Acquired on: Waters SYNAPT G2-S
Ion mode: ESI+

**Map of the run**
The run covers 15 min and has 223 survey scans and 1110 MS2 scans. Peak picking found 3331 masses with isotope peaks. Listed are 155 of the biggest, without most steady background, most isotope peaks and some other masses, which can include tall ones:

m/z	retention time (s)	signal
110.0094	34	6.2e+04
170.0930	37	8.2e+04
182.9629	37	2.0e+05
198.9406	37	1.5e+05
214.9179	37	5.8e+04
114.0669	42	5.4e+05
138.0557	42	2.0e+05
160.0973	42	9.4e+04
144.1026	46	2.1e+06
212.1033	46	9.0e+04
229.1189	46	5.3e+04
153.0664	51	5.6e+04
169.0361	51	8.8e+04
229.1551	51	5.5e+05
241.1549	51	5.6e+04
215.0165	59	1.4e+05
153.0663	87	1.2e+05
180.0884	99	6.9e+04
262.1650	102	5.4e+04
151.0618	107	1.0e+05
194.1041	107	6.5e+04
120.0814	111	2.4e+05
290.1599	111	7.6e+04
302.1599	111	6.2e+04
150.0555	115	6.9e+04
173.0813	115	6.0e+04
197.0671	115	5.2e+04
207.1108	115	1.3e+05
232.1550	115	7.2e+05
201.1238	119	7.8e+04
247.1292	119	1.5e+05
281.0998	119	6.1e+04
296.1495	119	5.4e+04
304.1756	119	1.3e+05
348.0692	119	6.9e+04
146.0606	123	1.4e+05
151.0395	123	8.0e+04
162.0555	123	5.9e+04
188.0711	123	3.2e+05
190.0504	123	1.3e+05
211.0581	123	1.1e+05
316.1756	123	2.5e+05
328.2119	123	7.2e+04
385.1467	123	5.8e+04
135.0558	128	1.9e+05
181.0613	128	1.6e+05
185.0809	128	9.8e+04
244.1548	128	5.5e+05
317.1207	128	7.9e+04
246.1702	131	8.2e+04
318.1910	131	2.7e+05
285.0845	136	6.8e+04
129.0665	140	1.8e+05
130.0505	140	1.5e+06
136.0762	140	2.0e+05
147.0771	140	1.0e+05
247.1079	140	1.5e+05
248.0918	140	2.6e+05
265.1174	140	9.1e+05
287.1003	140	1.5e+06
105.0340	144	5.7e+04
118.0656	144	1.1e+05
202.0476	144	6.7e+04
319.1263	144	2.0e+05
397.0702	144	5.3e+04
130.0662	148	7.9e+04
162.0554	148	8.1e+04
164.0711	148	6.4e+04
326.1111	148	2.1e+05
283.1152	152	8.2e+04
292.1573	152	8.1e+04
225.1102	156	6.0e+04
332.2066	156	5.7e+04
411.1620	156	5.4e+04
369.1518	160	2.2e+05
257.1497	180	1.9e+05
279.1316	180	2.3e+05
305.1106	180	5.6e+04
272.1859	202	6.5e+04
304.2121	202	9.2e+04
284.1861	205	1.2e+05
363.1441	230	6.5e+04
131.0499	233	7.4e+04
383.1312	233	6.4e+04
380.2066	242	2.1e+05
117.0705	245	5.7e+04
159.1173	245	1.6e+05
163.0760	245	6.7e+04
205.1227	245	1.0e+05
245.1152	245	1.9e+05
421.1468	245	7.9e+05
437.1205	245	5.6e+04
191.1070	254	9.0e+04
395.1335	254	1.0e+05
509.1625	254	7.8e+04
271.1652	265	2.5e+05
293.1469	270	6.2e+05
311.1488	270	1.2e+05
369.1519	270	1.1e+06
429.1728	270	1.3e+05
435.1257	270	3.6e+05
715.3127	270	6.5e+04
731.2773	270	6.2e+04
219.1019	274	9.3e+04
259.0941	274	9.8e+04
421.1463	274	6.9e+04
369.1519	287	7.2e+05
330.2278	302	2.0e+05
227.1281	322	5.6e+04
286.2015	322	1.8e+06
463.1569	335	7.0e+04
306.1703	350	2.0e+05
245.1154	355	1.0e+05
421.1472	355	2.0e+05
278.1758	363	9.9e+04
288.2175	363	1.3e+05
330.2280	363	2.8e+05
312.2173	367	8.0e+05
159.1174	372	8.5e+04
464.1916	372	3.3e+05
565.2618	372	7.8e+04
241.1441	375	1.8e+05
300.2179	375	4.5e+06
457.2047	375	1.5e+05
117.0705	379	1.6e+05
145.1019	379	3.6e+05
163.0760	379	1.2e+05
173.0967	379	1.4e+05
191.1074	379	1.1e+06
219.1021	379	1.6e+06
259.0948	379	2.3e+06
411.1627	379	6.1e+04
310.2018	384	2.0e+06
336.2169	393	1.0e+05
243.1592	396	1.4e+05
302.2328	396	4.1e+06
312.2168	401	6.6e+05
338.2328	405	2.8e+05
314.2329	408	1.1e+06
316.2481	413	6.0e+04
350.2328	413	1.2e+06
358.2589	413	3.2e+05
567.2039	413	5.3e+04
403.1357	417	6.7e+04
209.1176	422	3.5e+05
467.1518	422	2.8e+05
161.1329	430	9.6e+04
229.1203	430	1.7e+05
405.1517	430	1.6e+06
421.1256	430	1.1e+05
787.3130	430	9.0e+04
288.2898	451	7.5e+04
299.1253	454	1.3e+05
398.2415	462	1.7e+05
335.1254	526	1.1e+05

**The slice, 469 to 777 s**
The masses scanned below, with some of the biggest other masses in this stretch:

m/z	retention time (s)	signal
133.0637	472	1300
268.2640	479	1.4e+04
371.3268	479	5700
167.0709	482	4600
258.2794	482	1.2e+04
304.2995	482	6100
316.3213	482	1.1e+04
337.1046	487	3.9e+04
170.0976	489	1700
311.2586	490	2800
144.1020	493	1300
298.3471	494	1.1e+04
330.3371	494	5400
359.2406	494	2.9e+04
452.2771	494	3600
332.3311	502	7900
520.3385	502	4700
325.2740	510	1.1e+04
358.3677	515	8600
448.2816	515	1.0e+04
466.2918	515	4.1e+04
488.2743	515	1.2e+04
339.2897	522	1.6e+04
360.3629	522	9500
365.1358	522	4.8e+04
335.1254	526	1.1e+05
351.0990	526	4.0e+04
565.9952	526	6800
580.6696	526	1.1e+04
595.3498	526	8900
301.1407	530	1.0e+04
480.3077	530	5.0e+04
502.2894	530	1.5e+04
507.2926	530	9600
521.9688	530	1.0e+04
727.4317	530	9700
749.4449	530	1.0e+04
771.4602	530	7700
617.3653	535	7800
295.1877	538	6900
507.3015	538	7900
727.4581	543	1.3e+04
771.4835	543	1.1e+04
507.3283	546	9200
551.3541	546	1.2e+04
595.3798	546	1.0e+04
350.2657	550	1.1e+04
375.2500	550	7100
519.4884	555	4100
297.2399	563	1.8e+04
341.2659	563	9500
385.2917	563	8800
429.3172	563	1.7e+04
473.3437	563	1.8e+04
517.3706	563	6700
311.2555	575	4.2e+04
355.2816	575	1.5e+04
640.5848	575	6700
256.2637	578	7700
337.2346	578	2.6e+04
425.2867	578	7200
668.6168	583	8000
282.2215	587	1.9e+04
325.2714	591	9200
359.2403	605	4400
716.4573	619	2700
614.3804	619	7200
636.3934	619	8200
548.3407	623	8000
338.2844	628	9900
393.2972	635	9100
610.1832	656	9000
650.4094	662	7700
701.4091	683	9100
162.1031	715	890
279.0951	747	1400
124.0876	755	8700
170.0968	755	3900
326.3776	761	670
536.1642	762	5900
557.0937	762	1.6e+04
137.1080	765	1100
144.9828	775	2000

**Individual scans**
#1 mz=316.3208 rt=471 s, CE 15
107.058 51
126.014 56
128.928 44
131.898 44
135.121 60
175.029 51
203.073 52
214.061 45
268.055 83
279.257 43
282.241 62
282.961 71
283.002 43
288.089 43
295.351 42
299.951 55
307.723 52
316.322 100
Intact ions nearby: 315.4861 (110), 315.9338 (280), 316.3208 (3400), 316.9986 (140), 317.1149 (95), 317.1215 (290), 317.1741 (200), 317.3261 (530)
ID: Best ion formula, uncertain: C19H42NO2+. This scan alone may not settle the call. Some main peaks are unassigned, so the spectrum may be mixed.

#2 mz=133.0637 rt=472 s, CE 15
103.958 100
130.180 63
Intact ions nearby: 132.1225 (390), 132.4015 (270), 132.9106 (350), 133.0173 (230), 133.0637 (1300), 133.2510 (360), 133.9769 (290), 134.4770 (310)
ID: Best ion formula, uncertain: C9H9O+. Possibly formed in the source. Some main peaks are unassigned, so the spectrum may be mixed. The spectrum may be mixed.

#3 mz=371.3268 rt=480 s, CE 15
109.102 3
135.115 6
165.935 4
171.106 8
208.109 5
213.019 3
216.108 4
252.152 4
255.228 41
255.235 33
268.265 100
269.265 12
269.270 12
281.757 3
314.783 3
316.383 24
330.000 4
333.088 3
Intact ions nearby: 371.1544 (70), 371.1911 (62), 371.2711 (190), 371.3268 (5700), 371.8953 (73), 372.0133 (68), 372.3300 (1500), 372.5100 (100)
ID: Best ion formula, uncertain: C21H43N2O3+. This scan alone may not settle the call.

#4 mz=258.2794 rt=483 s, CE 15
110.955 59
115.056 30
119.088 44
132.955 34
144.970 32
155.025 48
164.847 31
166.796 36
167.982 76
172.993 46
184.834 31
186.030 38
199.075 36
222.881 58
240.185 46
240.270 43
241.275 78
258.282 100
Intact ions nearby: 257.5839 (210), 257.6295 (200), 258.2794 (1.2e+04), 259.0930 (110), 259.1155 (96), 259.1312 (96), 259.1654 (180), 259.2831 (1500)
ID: Losses from the precursor: H2O to 240.270. Best ion formula, uncertain: C16H36NO+. Some main peaks are unassigned, so the spectrum may be mixed.

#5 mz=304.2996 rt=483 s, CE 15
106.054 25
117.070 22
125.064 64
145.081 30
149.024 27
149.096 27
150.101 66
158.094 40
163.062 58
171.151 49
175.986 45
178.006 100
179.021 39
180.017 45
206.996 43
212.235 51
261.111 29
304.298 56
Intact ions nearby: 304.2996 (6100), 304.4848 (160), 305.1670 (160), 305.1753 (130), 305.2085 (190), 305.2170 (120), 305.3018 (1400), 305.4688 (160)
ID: Best ion formula, uncertain: C21H38N+. This scan alone may not settle the call. Some main peaks are unassigned, so the spectrum may be mixed.

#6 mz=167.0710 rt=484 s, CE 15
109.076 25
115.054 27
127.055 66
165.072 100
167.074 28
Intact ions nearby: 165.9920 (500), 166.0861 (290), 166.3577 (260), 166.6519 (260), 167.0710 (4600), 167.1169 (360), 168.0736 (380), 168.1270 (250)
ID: Composition C9H11O3+; not identified further. This scan alone may not settle the call. Some main peaks are unassigned, so the spectrum may be mixed.

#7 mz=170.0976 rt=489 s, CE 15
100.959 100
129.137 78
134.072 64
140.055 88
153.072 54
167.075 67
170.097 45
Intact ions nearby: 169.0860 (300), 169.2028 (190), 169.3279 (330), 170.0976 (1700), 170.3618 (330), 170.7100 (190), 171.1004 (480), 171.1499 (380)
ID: Losses from the precursor: NH3 to 153.072. Composition C12H12N+; not identified further. This scan alone may not settle the call. Some main peaks are unassigned, so the spectrum may be mixed. The spectrum may be mixed.

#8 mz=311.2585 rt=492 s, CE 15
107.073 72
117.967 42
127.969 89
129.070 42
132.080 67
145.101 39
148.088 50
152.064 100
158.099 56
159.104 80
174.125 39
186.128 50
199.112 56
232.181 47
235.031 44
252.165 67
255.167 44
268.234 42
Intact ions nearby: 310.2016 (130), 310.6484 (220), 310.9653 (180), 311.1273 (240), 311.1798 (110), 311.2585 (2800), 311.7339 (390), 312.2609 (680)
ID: Composition C19H35O3+; not identified further. Possibly formed in the source. Some main peaks are unassigned, so the spectrum may be mixed.

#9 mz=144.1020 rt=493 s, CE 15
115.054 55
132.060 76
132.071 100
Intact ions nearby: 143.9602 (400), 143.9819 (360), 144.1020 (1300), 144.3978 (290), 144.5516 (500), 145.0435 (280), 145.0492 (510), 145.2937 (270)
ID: Best ion formula, uncertain: C7H14NO2+. Some main peaks are unassigned, so the spectrum may be mixed. The spectrum may be mixed.

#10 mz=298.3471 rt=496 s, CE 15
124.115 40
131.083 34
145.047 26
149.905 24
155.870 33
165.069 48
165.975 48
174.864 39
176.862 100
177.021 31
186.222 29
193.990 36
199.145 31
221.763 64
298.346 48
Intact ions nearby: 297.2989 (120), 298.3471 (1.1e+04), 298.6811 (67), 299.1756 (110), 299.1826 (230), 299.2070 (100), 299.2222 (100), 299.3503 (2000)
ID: Best ion formula, uncertain: C20H44N+. This scan alone may not settle the call. Some main peaks are unassigned, so the spectrum may be mixed.

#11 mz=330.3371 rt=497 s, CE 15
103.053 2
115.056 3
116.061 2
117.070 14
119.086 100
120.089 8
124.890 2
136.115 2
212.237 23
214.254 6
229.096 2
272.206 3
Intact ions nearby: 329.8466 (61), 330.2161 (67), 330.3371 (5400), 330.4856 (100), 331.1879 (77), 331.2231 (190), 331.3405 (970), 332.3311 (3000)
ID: Best ion formula, uncertain: C20H44NO2+. This scan alone may not settle the call.

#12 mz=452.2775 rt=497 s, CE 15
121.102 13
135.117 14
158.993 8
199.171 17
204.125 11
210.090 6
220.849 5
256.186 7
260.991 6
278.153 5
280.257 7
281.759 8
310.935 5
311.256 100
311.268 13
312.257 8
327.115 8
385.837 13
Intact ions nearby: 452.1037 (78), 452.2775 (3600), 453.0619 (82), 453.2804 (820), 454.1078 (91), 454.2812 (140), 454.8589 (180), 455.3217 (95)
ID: [M+H]+ of LPE 16:1, C21H42NO7P (rule-based lipid annotation).

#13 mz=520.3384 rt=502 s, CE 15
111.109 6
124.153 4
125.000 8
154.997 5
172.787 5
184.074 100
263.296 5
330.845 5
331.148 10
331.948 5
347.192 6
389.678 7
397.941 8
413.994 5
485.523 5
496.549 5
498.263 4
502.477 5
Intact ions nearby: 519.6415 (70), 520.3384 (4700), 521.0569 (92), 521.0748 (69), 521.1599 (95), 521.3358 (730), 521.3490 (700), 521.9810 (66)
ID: Likely the lipid LPC 18:2 (C26H50NO7P, [M+H]+). Estimated probability 0.74.

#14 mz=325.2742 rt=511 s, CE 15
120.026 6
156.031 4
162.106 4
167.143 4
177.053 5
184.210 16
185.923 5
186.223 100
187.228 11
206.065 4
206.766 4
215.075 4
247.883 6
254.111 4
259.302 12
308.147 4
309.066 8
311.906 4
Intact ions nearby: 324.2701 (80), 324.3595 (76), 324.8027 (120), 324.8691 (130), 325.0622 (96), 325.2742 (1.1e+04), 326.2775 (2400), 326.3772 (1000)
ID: Best ion formula, uncertain: C20H37O3+. This spectrum alone may not be enough to confirm it. Some main peaks are unassigned, so the spectrum may be mixed.

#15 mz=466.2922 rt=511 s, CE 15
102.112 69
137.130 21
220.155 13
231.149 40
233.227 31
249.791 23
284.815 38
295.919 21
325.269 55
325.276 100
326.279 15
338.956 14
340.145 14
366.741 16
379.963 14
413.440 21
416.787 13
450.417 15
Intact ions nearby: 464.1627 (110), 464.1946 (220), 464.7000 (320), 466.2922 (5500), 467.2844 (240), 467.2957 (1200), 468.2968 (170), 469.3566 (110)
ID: LPE 17:1, C22H44NO7P, [M+H]+; lysophosphatidylethanolamine by its class-specific fragments.

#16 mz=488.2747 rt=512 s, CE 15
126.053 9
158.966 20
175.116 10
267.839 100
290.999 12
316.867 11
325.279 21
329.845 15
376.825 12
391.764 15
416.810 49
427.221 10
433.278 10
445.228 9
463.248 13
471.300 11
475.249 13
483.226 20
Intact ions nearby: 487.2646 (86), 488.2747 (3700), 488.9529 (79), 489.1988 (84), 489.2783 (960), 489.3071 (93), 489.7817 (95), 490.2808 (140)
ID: Comes out with scan 15, and together they fit one molecule, C22H44NO7P, as [M+H]+ there and [M+Na]+ here. That would make the ion C22H44NNaO7P+.

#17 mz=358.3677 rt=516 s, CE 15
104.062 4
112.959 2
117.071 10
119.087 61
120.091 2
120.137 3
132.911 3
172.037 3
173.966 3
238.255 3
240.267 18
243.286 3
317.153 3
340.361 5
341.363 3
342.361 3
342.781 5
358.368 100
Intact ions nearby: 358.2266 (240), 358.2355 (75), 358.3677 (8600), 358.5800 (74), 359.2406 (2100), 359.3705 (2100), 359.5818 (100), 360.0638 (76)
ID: Best ion formula, uncertain: C22H48NO2+.

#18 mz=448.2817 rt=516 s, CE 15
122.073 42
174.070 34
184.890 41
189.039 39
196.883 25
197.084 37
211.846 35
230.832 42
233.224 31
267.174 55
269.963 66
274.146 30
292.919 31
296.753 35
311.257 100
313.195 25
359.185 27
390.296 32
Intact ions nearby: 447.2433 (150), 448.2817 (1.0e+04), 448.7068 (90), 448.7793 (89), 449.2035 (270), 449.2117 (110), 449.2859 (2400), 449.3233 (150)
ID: Best ion formula, uncertain: C22H43NO6P+. This ion alone may not settle the call.

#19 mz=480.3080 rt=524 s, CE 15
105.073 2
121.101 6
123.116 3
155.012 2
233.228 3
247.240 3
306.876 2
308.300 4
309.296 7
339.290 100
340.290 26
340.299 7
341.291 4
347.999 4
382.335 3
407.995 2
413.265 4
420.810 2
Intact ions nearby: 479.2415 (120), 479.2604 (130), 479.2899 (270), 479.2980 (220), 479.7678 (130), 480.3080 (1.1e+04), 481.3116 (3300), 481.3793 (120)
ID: Peaks explained: 339.290 C21H39O3+, 121.101 C9H13+. Fragments are those of a lysophosphatidylethanolamine. Mass fits LPE 18:1, C23H46NO7P, as [M+H]+.

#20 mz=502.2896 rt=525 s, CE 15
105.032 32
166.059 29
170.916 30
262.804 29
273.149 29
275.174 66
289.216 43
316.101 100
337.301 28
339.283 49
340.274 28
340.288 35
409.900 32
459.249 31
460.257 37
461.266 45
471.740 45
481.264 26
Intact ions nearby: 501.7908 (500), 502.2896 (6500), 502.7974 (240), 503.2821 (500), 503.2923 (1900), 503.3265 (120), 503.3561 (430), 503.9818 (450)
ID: Elutes with scan 19, and the two masses fit one molecule, C23H46NO7P, as [M+H]+ there and [M+Na]+ here. That would make the ion C23H46NNaO7P+.

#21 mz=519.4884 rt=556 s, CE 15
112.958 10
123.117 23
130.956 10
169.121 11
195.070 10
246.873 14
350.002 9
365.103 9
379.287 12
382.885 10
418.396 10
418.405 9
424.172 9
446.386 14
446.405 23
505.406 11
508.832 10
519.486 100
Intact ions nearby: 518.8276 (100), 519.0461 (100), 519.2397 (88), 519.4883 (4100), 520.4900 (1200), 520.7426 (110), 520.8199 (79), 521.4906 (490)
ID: Fragments with one fitting formula: 123.117 C9H15+. No confident formula. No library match.

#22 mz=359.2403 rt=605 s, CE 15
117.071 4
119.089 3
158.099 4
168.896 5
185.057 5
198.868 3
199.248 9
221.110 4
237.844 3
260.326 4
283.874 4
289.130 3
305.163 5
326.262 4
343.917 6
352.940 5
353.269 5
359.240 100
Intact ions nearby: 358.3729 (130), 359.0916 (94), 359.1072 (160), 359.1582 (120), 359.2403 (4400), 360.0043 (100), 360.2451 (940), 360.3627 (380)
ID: Fragments with one fitting formula: 117.071 C9H9+. No confident formula. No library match.

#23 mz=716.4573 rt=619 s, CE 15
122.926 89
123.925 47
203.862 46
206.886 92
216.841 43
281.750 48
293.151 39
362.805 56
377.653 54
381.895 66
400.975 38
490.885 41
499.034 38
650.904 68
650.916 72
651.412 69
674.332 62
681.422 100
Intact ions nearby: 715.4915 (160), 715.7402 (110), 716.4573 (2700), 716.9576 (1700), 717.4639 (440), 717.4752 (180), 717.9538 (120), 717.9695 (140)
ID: Losses from the precursor: H2O + NH3 to 681.422. No confident formula. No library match.

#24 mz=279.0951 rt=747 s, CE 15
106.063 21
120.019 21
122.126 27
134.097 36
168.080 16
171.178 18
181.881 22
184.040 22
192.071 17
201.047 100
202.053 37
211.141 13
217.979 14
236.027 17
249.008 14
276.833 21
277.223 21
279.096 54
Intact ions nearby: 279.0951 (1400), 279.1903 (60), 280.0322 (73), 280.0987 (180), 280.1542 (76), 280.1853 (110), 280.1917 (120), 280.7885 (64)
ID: Losses from the precursor: C6H6 to 201.047. Composition C18H16OP+; not identified further. This scan alone may not settle the call. Some main peaks are unassigned, so the spectrum may be mixed.

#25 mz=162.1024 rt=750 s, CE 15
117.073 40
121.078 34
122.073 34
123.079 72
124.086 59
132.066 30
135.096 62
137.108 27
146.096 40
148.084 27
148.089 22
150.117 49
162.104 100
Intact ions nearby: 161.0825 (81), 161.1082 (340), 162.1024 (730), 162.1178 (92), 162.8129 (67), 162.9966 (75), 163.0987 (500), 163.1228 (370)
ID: Best ion formula, uncertain: C9H12N3+. This spectrum alone may not be enough to confirm it. Some main peaks are unassigned, so the spectrum may be mixed. The spectrum may be mixed.

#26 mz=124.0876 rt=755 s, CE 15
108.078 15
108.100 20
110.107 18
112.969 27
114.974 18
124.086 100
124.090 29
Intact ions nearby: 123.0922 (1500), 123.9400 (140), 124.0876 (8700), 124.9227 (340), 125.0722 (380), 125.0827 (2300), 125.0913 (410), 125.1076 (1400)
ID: Composition C6H10N3+; not identified further. This scan alone may not settle the call.

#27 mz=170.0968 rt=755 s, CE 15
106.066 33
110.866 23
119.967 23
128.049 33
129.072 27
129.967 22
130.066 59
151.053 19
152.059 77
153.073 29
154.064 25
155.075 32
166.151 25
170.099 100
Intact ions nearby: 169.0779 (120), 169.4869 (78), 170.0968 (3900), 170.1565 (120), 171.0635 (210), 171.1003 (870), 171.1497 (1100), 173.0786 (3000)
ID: Fragments with one fitting formula: 130.066 C9H8N+, 106.066 C7H8N+. Commonly read as 130.066 (indole methylene), though other structures fit. No confident formula. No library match.

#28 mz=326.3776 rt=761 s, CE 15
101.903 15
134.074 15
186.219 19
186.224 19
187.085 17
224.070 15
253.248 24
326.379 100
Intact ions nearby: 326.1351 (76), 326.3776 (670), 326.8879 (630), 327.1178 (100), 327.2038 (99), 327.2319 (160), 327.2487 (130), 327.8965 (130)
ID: Best ion formula, uncertain: C22H48N+. Some main peaks are unassigned, so the spectrum may be mixed. The spectrum may be mixed.

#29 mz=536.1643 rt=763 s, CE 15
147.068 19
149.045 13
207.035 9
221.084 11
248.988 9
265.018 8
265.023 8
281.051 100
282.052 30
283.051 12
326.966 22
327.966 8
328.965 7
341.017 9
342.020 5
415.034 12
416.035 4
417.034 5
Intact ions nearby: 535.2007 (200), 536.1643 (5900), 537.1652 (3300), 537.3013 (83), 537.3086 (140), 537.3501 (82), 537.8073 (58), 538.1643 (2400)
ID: Likely siloxane background ion. Estimated probability 0.95.

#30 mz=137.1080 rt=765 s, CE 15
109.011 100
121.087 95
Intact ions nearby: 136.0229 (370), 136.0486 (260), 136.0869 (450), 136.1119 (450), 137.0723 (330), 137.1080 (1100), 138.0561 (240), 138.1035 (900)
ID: Composition C8H13N2+; not identified further. This scan alone may not settle the call. Some main peaks are unassigned, so the spectrum may be mixed. The spectrum may be mixed.

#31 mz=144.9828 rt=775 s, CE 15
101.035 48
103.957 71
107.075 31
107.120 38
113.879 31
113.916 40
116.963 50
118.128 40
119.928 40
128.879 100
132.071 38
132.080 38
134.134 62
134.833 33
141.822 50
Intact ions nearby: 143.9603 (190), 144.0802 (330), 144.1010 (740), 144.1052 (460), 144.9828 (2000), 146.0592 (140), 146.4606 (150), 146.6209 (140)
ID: Best ion formula, uncertain: C5H2N2NaS+. This scan alone may not settle the call. Some main peaks are unassigned, so the spectrum may be mixed.

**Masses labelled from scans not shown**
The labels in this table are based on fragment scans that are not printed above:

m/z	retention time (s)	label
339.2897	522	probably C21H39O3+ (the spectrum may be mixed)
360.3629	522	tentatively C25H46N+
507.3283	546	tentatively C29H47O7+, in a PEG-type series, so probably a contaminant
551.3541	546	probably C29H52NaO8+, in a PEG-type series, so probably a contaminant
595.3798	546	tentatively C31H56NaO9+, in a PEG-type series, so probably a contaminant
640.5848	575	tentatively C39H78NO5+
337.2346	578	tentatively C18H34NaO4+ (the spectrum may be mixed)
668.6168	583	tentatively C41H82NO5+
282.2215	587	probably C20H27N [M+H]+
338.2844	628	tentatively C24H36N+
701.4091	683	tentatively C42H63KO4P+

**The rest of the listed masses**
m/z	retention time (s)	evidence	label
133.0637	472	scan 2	tentatively C9H9O+ (the spectrum may be mixed)
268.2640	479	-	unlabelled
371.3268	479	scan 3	tentatively C21H43N2O3+
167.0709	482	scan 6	probably C9H11O3+ (the spectrum may be mixed)
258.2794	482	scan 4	tentatively C16H36NO+ (the spectrum may be mixed)
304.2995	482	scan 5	tentatively C21H38N+ (the spectrum may be mixed)
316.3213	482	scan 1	tentatively C19H42NO2+ (the spectrum may be mixed)
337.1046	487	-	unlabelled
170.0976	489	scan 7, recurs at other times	probably C12H12N+ (the spectrum may be mixed) (perhaps background, or a peak's tail)
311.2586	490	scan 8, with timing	C19H35O3+, probably an in-source fragment of the molecule that gives 452.2771 (LPE 16:1)
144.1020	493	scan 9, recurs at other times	tentatively C7H14NO2+ (the spectrum may be mixed) (perhaps background, or a peak's tail)
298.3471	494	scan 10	tentatively C20H44N+ (the spectrum may be mixed)
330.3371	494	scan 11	tentatively C20H44NO2+
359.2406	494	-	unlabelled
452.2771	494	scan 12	LPE 16:1, C21H42NO7P [M+H]+
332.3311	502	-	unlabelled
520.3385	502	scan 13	likely LPC 18:2, C26H50NO7P [M+H]+
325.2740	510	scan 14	tentatively C20H37O3+ (the spectrum may be mixed)
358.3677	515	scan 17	tentatively C22H48NO2+
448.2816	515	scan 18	tentatively C22H43NO6P+
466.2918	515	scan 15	LPE 17:1, C22H44NO7P [M+H]+
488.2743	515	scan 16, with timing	probably [M+Na]+ of the molecule that gives 466.2918 (LPE 17:1)
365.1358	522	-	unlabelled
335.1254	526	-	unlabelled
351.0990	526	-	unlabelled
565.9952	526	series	probably an ethoxylated polymer, one of a series 44.026 Da apart in neutral mass
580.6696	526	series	probably an ethoxylated polymer, one of a series 44.026 Da apart in neutral mass
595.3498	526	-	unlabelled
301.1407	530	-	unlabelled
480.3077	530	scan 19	LPE 18:1, C23H46NO7P [M+H]+
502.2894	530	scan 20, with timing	probably [M+Na]+ of the molecule that gives 480.3077 (LPE 18:1)
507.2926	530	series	probably an ethoxylated polymer, one of a series 44.026 Da apart in neutral mass
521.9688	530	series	probably an ethoxylated polymer, one of a series 44.026 Da apart in neutral mass
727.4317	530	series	probably an ethoxylated polymer, one of a series 44.026 Da apart in neutral mass
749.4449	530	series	probably an ethoxylated polymer, one of a series 44.026 Da apart in neutral mass
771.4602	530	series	probably an ethoxylated polymer, one of a series 44.026 Da apart in neutral mass
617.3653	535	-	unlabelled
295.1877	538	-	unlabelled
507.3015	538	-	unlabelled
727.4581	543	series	probably an ethoxylated polymer, one of a series 44.026 Da apart in neutral mass
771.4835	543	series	probably an ethoxylated polymer, one of a series 44.026 Da apart in neutral mass
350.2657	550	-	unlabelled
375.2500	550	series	probably an ethoxylated polymer, one of a series 44.026 Da apart in neutral mass
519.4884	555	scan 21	unlabelled
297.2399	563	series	probably an ethoxylated polymer, one of a series 44.026 Da apart in neutral mass
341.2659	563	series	probably an ethoxylated polymer, one of a series 44.026 Da apart in neutral mass
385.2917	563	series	probably an ethoxylated polymer, one of a series 44.026 Da apart in neutral mass
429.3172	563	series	probably an ethoxylated polymer, one of a series 44.026 Da apart in neutral mass
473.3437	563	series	probably an ethoxylated polymer, one of a series 44.026 Da apart in neutral mass
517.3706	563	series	probably an ethoxylated polymer, one of a series 44.026 Da apart in neutral mass
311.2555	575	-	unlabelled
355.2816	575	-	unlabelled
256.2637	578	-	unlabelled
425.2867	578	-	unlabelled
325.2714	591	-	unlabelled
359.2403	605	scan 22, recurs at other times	unlabelled (perhaps background, or a peak's tail)
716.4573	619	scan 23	unlabelled
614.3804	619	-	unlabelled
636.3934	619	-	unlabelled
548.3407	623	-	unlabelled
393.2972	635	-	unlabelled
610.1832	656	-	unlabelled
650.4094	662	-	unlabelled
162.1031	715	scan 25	tentatively C9H12N3+ (the spectrum may be mixed)
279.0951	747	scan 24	probably C18H16OP+ (the spectrum may be mixed)
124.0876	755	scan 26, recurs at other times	probably C6H10N3+ (perhaps background, or a peak's tail)
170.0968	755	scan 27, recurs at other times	unlabelled (perhaps background, or a peak's tail)
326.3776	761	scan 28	tentatively C22H48N+ (the spectrum may be mixed)
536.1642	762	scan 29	probably a siloxane background ion
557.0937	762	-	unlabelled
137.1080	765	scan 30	probably C8H13N2+ (the spectrum may be mixed)
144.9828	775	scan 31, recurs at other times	tentatively C5H2N2NaS+ (the spectrum may be mixed) (perhaps background, or a peak's tail)

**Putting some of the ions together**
- At 494 s, 2 masses probably come from one molecule, LPE 16:1 (C21H42NO7P): 452.2771 [M+H]+ and 311.2586 fragment.
- At 515 s, 2 masses probably come from one molecule, LPE 17:1 (C22H44NO7P): 466.2918 [M+H]+ and 488.2743 [M+Na]+.
- At 530 s, 2 masses probably come from one molecule, LPE 18:1 (C23H46NO7P): 480.3077 [M+H]+ and 502.2894 [M+Na]+.